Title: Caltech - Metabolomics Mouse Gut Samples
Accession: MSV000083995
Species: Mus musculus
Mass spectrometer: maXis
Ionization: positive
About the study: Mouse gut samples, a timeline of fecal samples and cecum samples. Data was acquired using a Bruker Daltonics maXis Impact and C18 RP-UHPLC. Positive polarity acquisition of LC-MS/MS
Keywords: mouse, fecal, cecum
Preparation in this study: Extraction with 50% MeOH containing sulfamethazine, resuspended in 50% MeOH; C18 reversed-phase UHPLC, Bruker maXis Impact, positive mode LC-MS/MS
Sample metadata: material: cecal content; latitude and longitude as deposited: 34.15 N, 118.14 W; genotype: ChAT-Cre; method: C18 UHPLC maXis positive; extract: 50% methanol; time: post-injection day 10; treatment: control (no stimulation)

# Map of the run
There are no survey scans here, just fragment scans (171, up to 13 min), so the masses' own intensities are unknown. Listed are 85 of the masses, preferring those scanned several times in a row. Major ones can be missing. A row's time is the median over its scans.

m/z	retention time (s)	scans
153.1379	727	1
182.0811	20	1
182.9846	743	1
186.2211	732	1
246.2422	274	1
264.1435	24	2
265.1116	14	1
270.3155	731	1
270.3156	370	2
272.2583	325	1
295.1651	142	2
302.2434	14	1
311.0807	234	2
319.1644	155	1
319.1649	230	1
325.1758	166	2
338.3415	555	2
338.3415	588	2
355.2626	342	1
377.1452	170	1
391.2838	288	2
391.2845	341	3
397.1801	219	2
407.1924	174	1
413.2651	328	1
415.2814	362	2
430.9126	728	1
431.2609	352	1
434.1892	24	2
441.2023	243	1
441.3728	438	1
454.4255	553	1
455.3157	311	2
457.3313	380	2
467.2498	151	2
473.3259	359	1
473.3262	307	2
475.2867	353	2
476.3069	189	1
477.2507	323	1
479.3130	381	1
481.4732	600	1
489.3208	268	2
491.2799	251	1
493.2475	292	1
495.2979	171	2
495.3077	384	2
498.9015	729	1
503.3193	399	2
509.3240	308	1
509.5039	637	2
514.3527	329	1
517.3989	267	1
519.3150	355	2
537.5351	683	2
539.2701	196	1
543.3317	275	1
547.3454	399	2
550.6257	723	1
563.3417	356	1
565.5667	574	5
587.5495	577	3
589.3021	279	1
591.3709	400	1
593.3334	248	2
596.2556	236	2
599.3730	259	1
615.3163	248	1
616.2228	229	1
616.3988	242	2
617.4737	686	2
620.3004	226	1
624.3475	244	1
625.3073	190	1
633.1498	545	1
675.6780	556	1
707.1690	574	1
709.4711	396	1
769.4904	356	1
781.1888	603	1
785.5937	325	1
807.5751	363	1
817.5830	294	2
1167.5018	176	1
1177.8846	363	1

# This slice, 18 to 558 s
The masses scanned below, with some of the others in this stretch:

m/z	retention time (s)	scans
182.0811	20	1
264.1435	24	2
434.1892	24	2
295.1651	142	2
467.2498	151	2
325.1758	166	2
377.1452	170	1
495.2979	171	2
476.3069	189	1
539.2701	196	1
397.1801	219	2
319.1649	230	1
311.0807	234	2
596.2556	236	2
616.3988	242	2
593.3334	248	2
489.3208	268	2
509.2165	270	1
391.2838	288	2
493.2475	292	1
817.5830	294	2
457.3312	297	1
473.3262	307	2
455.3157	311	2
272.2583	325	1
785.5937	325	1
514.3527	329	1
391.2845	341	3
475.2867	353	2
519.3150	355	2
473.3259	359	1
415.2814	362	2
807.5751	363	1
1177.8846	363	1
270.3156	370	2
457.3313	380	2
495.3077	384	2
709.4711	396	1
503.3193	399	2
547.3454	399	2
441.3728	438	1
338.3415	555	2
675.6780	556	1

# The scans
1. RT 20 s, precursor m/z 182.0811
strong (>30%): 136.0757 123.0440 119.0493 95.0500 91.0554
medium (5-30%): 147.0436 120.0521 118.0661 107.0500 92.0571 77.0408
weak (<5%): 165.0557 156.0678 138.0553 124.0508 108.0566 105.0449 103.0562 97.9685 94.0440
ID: Level 2: Tyrosine | C9H11NO3 | [M+H]+ | NC(Cc1ccc(O)cc1)C(=O)O. (Organic acids and derivatives / Carboxylic acids and derivatives).
Peak assignments:
- m/z 147.0436 C9H7O2+ (loss of H2O + NH3)
- m/z 136.0757 C8H10NO+ tyrosine immonium
- m/z 123.0440 C7H7O2+ (loss of C2H5NO)
- m/z 119.0493 C8H7O+ (loss of CH5NO2)
- m/z 118.0661 C8H8N+ (loss of CH2O2 + H2O)
- m/z 107.0500 C7H7O+ hydroxybenzyl
- m/z 95.0500 C6H7O+ (*c1ccc(O)cc1)

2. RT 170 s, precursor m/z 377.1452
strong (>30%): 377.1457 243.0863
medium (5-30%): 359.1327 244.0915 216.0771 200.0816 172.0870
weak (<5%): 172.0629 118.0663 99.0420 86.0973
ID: C17H20N4O6, seen as [M+H]+. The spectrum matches Riboflavin, c1(=O)[nH]c(=O)nc2n(CC(O)C(O)C(O)CO)c3cc(C)c(C)cc3nc1-2 (MSI level 2). Class: Organoheterocyclic compounds > Pteridines and derivatives.
Peak assignments:
- m/z 377.1457 precursor
- m/z 243.0863 C11H15O6+
- m/z 216.0771 C11H10N3O2+
- m/z 200.0816 C11H10N3O+
- m/z 172.0870 C10H10N3+

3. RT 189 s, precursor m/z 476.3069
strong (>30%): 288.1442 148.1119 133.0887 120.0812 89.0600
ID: The ion is C20H46NO11+. Likely class: Organooxygen compounds.
Peak assignments:
- m/z 89.0600 C4H9O2+

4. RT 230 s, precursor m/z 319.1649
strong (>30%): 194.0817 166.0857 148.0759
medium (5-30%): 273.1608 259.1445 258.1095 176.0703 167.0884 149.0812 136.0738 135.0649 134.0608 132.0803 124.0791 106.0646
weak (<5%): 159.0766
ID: Likely formula C17H22N2O4 ([M+H]+, ion C17H23N2O4+).
Peak assignments:
- m/z 273.1608 C16H21N2O2+ (loss of CH2O2)
- m/z 259.1445 C15H19N2O2+ (loss of C2H4O2)
- m/z 194.0817 C10H12NO3+
- m/z 176.0703 C10H10NO2+
- m/z 166.0857 C9H12NO2+
- m/z 159.0766 C6H11N2O3+
- m/z 148.0759 C9H10NO+
- m/z 135.0649 C5H11O4+
- m/z 134.0608 C8H8NO+
- m/z 132.0803 C9H10N+
- m/z 106.0646 C7H8N+

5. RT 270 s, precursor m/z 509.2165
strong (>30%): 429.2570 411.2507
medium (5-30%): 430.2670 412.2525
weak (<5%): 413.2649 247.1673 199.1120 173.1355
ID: Likely formula C24H38O8S ([M+Na]+, ion C24H38NaO8S+). Likely class: Steroids and steroid derivatives.
Chance of each structure for C24H38O8S [M+Na]+:
- CC(CCC(=O)O)C1CCC2C3C(O)CC4CC(OS(=O)(=O)O)CCC4(C)C3CC(=O)C12C (in silico), p=0.13
- CC(CCC(=O)O)C1CCC2C3C(OS(=O)(=O)O)CC4CC(=O)CCC4(C)C3CC(O)C12C, p=0.13
- CC(CCC(=O)O)C1CCC2C3C(=O)CC4CC(O)CCC4(C)C3CC(OS(=O)(=O)O)C12C (in silico), p=0.03
- other, p=0.71
Peak assignments:
- m/z 413.2649 C24H38NaO4+ (loss of O4S)
- m/z 411.2507 C24H36NaO4+ (loss of H2O4S)

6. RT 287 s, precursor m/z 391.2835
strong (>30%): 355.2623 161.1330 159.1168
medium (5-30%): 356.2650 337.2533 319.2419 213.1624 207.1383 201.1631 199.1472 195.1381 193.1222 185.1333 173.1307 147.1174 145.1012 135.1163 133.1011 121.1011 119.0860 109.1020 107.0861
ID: Likely formula C24H38O4 ([M+H]+, ion C24H39O4+). Likely class: Steroids and steroid derivatives.
Chance of each structure:
- CC(CCC(=O)O)C1CCC2C3CC(=O)C4CC(O)CCC4(C)C3CCC12C as [M+H]+, p=0.16
- 3beta,7beta-Dihydroxychol-5-en-24-oic Acid, CC(CCC(=O)O)C1CCC2C3C(O)C=C4CC(O)CCC4(C)C3CCC12C as [M+H]+, p=0.06
- Muricholic acid, CC(CCC(=O)O)C1CCC2C3C(O)C(O)C4CC(O)CCC4(C)C3CCC12C as [M+H-H2O]+, p=0.04
- 12alpha-hydroxy-3-oxo-5beta-cholan-24-oate, CC(CCC(=O)O)C1CCC2C3CCC4CC(=O)CCC4(C)C3CC(O)C12C as [M+H]+, p=0.04
- other, p=0.70
Peak assignments:
- m/z 355.2623 C24H35O2+ (loss of 2 H2O)
- m/z 337.2533 C24H33O+ (loss of 3 H2O)
- m/z 319.2419 C24H31+
- m/z 207.1383 C13H19O2+
- m/z 201.1631 C15H21+
- m/z 199.1472 C15H19+
- m/z 195.1381 C12H19O2+
- m/z 193.1222 C12H17O2+
- m/z 185.1333 C14H17+
- m/z 161.1330 C12H17+
- m/z 159.1168 C12H15+
- m/z 147.1174 C11H15+
- m/z 145.1012 C11H13+
- m/z 135.1163 C10H15+
- m/z 133.1011 C10H13+
- m/z 121.1011 C9H13+
- m/z 119.0860 C9H11+
- m/z 109.1020 C8H13+
- m/z 107.0861 C8H11+

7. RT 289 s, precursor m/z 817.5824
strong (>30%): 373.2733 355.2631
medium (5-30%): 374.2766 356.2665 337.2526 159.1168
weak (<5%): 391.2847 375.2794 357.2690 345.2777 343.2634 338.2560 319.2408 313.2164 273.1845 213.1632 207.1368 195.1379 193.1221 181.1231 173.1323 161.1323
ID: The ion is C48H81O10+. Likely class: Steroids and steroid derivatives.
Peak assignments:
- m/z 373.2733 C24H37O3+
- m/z 355.2631 C24H35O2+
- m/z 337.2526 C24H33O+
- m/z 159.1168 C12H15+

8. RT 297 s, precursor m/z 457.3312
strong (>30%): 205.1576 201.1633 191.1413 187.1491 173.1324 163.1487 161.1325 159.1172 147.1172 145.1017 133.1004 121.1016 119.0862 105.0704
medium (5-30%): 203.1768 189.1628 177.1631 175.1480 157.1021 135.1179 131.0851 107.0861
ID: The ion is C29H45O4+.
Peak assignments:
- m/z 201.1633 C15H21+
- m/z 189.1628 C14H21+
- m/z 187.1491 C14H19+
- m/z 177.1631 C13H21+
- m/z 175.1480 C13H19+
- m/z 173.1324 C13H17+
- m/z 163.1487 C12H19+
- m/z 161.1325 C12H17+
- m/z 159.1172 C12H15+
- m/z 147.1172 C11H15+
- m/z 145.1017 C11H13+
- m/z 133.1004 C10H13+
- m/z 131.0851 C10H11+
- m/z 121.1016 C9H13+
- m/z 119.0862 C9H11+
- m/z 107.0861 C8H11+
- m/z 105.0704 C8H9+

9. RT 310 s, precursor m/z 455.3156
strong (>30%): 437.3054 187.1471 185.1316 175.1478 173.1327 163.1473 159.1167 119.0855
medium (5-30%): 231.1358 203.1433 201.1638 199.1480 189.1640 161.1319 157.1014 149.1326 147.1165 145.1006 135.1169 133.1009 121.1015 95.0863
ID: The ion is C29H43O4+.
Peak assignments:
- m/z 437.3054 C29H41O3+ (loss of H2O)
- m/z 203.1433 C14H19O+
- m/z 201.1638 C15H21+
- m/z 199.1480 C15H19+
- m/z 189.1640 C14H21+
- m/z 187.1471 C14H19+
- m/z 185.1316 C14H17+
- m/z 175.1478 C13H19+
- m/z 173.1327 C13H17+
- m/z 163.1473 C12H19+
- m/z 161.1319 C12H17+
- m/z 159.1167 C12H15+
- m/z 157.1014 C12H13+
- m/z 149.1326 C11H17+
- m/z 147.1165 C11H15+
- m/z 145.1006 C11H13+
- m/z 135.1169 C10H15+
- m/z 133.1009 C10H13+
- m/z 121.1015 C9H13+
- m/z 119.0855 C9H11+
- m/z 95.0863 C7H11+

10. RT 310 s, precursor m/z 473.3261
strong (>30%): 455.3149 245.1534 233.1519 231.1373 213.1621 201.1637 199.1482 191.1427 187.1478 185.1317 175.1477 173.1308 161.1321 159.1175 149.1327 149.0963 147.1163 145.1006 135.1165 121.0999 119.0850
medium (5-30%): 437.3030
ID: Likely formula C29H44O5 ([M+H]+, ion C29H45O5+).
Peak assignments:
- m/z 455.3149 C29H43O4+ (loss of H2O)
- m/z 245.1534 C16H21O2+
- m/z 231.1373 C15H19O2+
- m/z 201.1637 C15H21+
- m/z 199.1482 C15H19+
- m/z 191.1427 C13H19O+
- m/z 187.1478 C14H19+
- m/z 185.1317 C14H17+
- m/z 175.1477 C13H19+
- m/z 161.1321 C12H17+
- m/z 159.1175 C12H15+
- m/z 149.1327 C11H17+
- m/z 149.0963 C10H13O+
- m/z 147.1163 C11H15+
- m/z 145.1006 C11H13+
- m/z 135.1165 C10H15+
- m/z 119.0850 C9H11+

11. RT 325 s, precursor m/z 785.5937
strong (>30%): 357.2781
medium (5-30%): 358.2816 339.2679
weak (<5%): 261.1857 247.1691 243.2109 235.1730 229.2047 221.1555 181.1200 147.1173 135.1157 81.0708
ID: The ion is C48H81O8+. Likely class: Steroids and steroid derivatives.
Peak assignments:
- m/z 357.2781 C24H37O2+
- m/z 339.2679 C24H35O+
- m/z 261.1857 C17H25O2+
- m/z 247.1691 C16H23O2+
- m/z 243.2109 C18H27+
- m/z 147.1173 C11H15+
- m/z 81.0708 C6H9+

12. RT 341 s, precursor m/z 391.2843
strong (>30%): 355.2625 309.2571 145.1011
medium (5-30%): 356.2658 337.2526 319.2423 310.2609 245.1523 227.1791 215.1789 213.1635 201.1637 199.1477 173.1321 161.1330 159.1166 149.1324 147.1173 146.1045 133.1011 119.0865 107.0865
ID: Neutral formula C24H38O4 ([M+H]+); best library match 12-Ketolithocholic acid, SMILES CC(CCC(=O)O)C1CCC2C3CCC4CC(O)CCC4(C)C3CC(=O)C12C. Belongs to Steroids and steroid derivatives.
Peak assignments:
- m/z 355.2625 C24H35O2+ (loss of 2 H2O)
- m/z 337.2526 C24H33O+ (loss of 3 H2O)
- m/z 319.2423 C24H31+
- m/z 309.2571 C23H33+
- m/z 227.1791 C17H23+
- m/z 215.1789 C16H23+
- m/z 213.1635 C16H21+
- m/z 201.1637 C15H21+
- m/z 199.1477 C15H19+
- m/z 173.1321 C13H17+
- m/z 161.1330 C12H17+
- m/z 159.1166 C12H15+
- m/z 149.1324 C11H17+
- m/z 147.1173 C11H15+
- m/z 145.1011 C11H13+
- m/z 133.1011 C10H13+
- m/z 119.0865 C9H11+
- m/z 107.0865 C8H11+

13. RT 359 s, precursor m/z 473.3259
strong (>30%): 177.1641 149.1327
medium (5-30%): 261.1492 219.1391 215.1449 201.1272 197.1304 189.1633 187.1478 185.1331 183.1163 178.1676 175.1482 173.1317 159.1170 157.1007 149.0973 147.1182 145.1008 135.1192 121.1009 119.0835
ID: Likely formula C29H44O5 ([M+H]+, ion C29H45O5+).
Peak assignments:
- m/z 261.1492 C16H21O3+
- m/z 201.1272 C14H17O+
- m/z 189.1633 C14H21+
- m/z 187.1478 C14H19+
- m/z 185.1331 C14H17+
- m/z 183.1163 C14H15+
- m/z 177.1641 C13H21+
- m/z 175.1482 C13H19+
- m/z 173.1317 C13H17+
- m/z 159.1170 C12H15+
- m/z 157.1007 C12H13+
- m/z 149.1327 C11H17+
- m/z 145.1008 C11H13+
- m/z 121.1009 C9H13+

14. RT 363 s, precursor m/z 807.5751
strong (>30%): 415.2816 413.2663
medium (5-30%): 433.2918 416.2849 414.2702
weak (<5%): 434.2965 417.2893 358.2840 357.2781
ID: The ion is C48H80NaO8+. Likely class: Steroids and steroid derivatives.
Peak assignments:
- m/z 433.2918 C24H42NaO5+
- m/z 415.2816 C24H40NaO4+
- m/z 413.2663 C24H38NaO4+

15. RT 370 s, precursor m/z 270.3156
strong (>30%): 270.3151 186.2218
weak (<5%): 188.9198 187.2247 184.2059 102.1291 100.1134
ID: The ion is C18H40N+. Likely class: Organonitrogen compounds.
Peak assignments:
- m/z 270.3151 precursor
- m/z 186.2218 C12H28N+ (loss of C6H12)
- m/z 184.2059 C12H26N+ (loss of C6H14)

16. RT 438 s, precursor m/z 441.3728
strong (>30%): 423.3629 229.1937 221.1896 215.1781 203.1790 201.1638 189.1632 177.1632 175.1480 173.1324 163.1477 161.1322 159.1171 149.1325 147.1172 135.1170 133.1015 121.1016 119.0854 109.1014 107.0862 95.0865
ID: The ion is C30H49O2+. Likely class: Prenol lipids.
Peak assignments:
- m/z 423.3629 C30H47O+ (loss of H2O)
- m/z 221.1896 C15H25O+
- m/z 203.1790 C15H23+
- m/z 201.1638 C15H21+
- m/z 189.1632 C14H21+
- m/z 177.1632 C13H21+
- m/z 175.1480 C13H19+
- m/z 173.1324 C13H17+
- m/z 163.1477 C12H19+
- m/z 161.1322 C12H17+
- m/z 159.1171 C12H15+
- m/z 149.1325 C11H17+
- m/z 147.1172 C11H15+
- m/z 135.1170 C10H15+
- m/z 133.1015 C10H13+
- m/z 121.1016 C9H13+
- m/z 119.0854 C9H11+
- m/z 109.1014 C8H13+
- m/z 107.0862 C8H11+
- m/z 95.0865 C7H11+

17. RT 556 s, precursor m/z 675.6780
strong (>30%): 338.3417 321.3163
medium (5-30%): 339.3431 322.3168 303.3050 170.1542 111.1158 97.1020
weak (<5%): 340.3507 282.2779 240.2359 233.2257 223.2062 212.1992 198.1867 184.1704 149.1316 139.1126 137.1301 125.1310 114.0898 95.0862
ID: The ion is C44H87N2O2+. Likely class: Fatty Acyls.
Peak assignments:
- m/z 338.3417 C22H44NO+
- m/z 321.3163 C22H41O+
- m/z 303.3050 C22H39+
- m/z 233.2257 C17H29+
- m/z 223.2062 C15H27O+
- m/z 184.1704 C11H22NO+
- m/z 170.1542 C10H20NO+
- m/z 111.1158 C8H15+
- m/z 97.1020 C7H13+

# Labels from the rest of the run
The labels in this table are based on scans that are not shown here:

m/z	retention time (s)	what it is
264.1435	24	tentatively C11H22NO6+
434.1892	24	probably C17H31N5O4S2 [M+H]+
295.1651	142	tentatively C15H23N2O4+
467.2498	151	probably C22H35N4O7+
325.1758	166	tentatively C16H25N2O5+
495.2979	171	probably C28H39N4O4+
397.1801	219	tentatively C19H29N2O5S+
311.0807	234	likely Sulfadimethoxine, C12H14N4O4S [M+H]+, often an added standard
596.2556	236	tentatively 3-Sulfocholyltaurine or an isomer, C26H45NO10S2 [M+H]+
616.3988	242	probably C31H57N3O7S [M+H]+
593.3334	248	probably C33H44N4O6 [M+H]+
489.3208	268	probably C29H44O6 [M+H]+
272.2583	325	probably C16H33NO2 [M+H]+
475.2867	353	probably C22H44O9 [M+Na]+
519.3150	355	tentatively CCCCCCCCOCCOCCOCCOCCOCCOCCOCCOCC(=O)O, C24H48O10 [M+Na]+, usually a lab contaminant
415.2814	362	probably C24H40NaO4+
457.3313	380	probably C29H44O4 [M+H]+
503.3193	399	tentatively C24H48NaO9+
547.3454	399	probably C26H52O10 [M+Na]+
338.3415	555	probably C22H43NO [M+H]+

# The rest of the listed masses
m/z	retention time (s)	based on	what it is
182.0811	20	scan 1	putatively Tyrosine, C9H11NO3 [M+H]+
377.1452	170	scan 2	putatively Riboflavin, C17H20N4O6 [M+H]+
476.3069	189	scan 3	C20H46NO11+
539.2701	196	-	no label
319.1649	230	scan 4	probably C17H22N2O4 [M+H]+
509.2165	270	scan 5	probably C24H38O8S [M+Na]+
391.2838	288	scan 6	probably C24H38O4 [M+H]+
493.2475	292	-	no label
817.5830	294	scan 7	C48H81O10+
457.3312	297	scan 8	C29H45O4+
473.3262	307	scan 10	probably C29H44O5 [M+H]+
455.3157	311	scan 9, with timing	probably [M+H-H2O]+ of the molecule that gives 473.3262 (C29H44O5)
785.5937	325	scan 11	C48H81O8+
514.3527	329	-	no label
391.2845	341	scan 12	putatively 12-Ketolithocholic acid, C24H38O4 [M+H]+
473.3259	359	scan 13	probably C29H44O5 [M+H]+
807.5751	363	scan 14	C48H80NaO8+
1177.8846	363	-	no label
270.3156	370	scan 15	C18H40N+
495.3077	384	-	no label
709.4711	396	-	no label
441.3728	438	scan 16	C30H49O2+
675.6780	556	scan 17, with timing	probably [2M+H]+ of the molecule that gives 338.3415 (C22H43NO)

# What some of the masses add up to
- At 307 s, 2 masses probably come from one molecule, C29H44O5: 473.3262 [M+H]+ and 455.3157 [M+H-H2O]+.
- At 555 s, 2 masses probably come from one molecule, C22H43NO: 338.3415 [M+H]+ and 675.6780 [2M+H]+.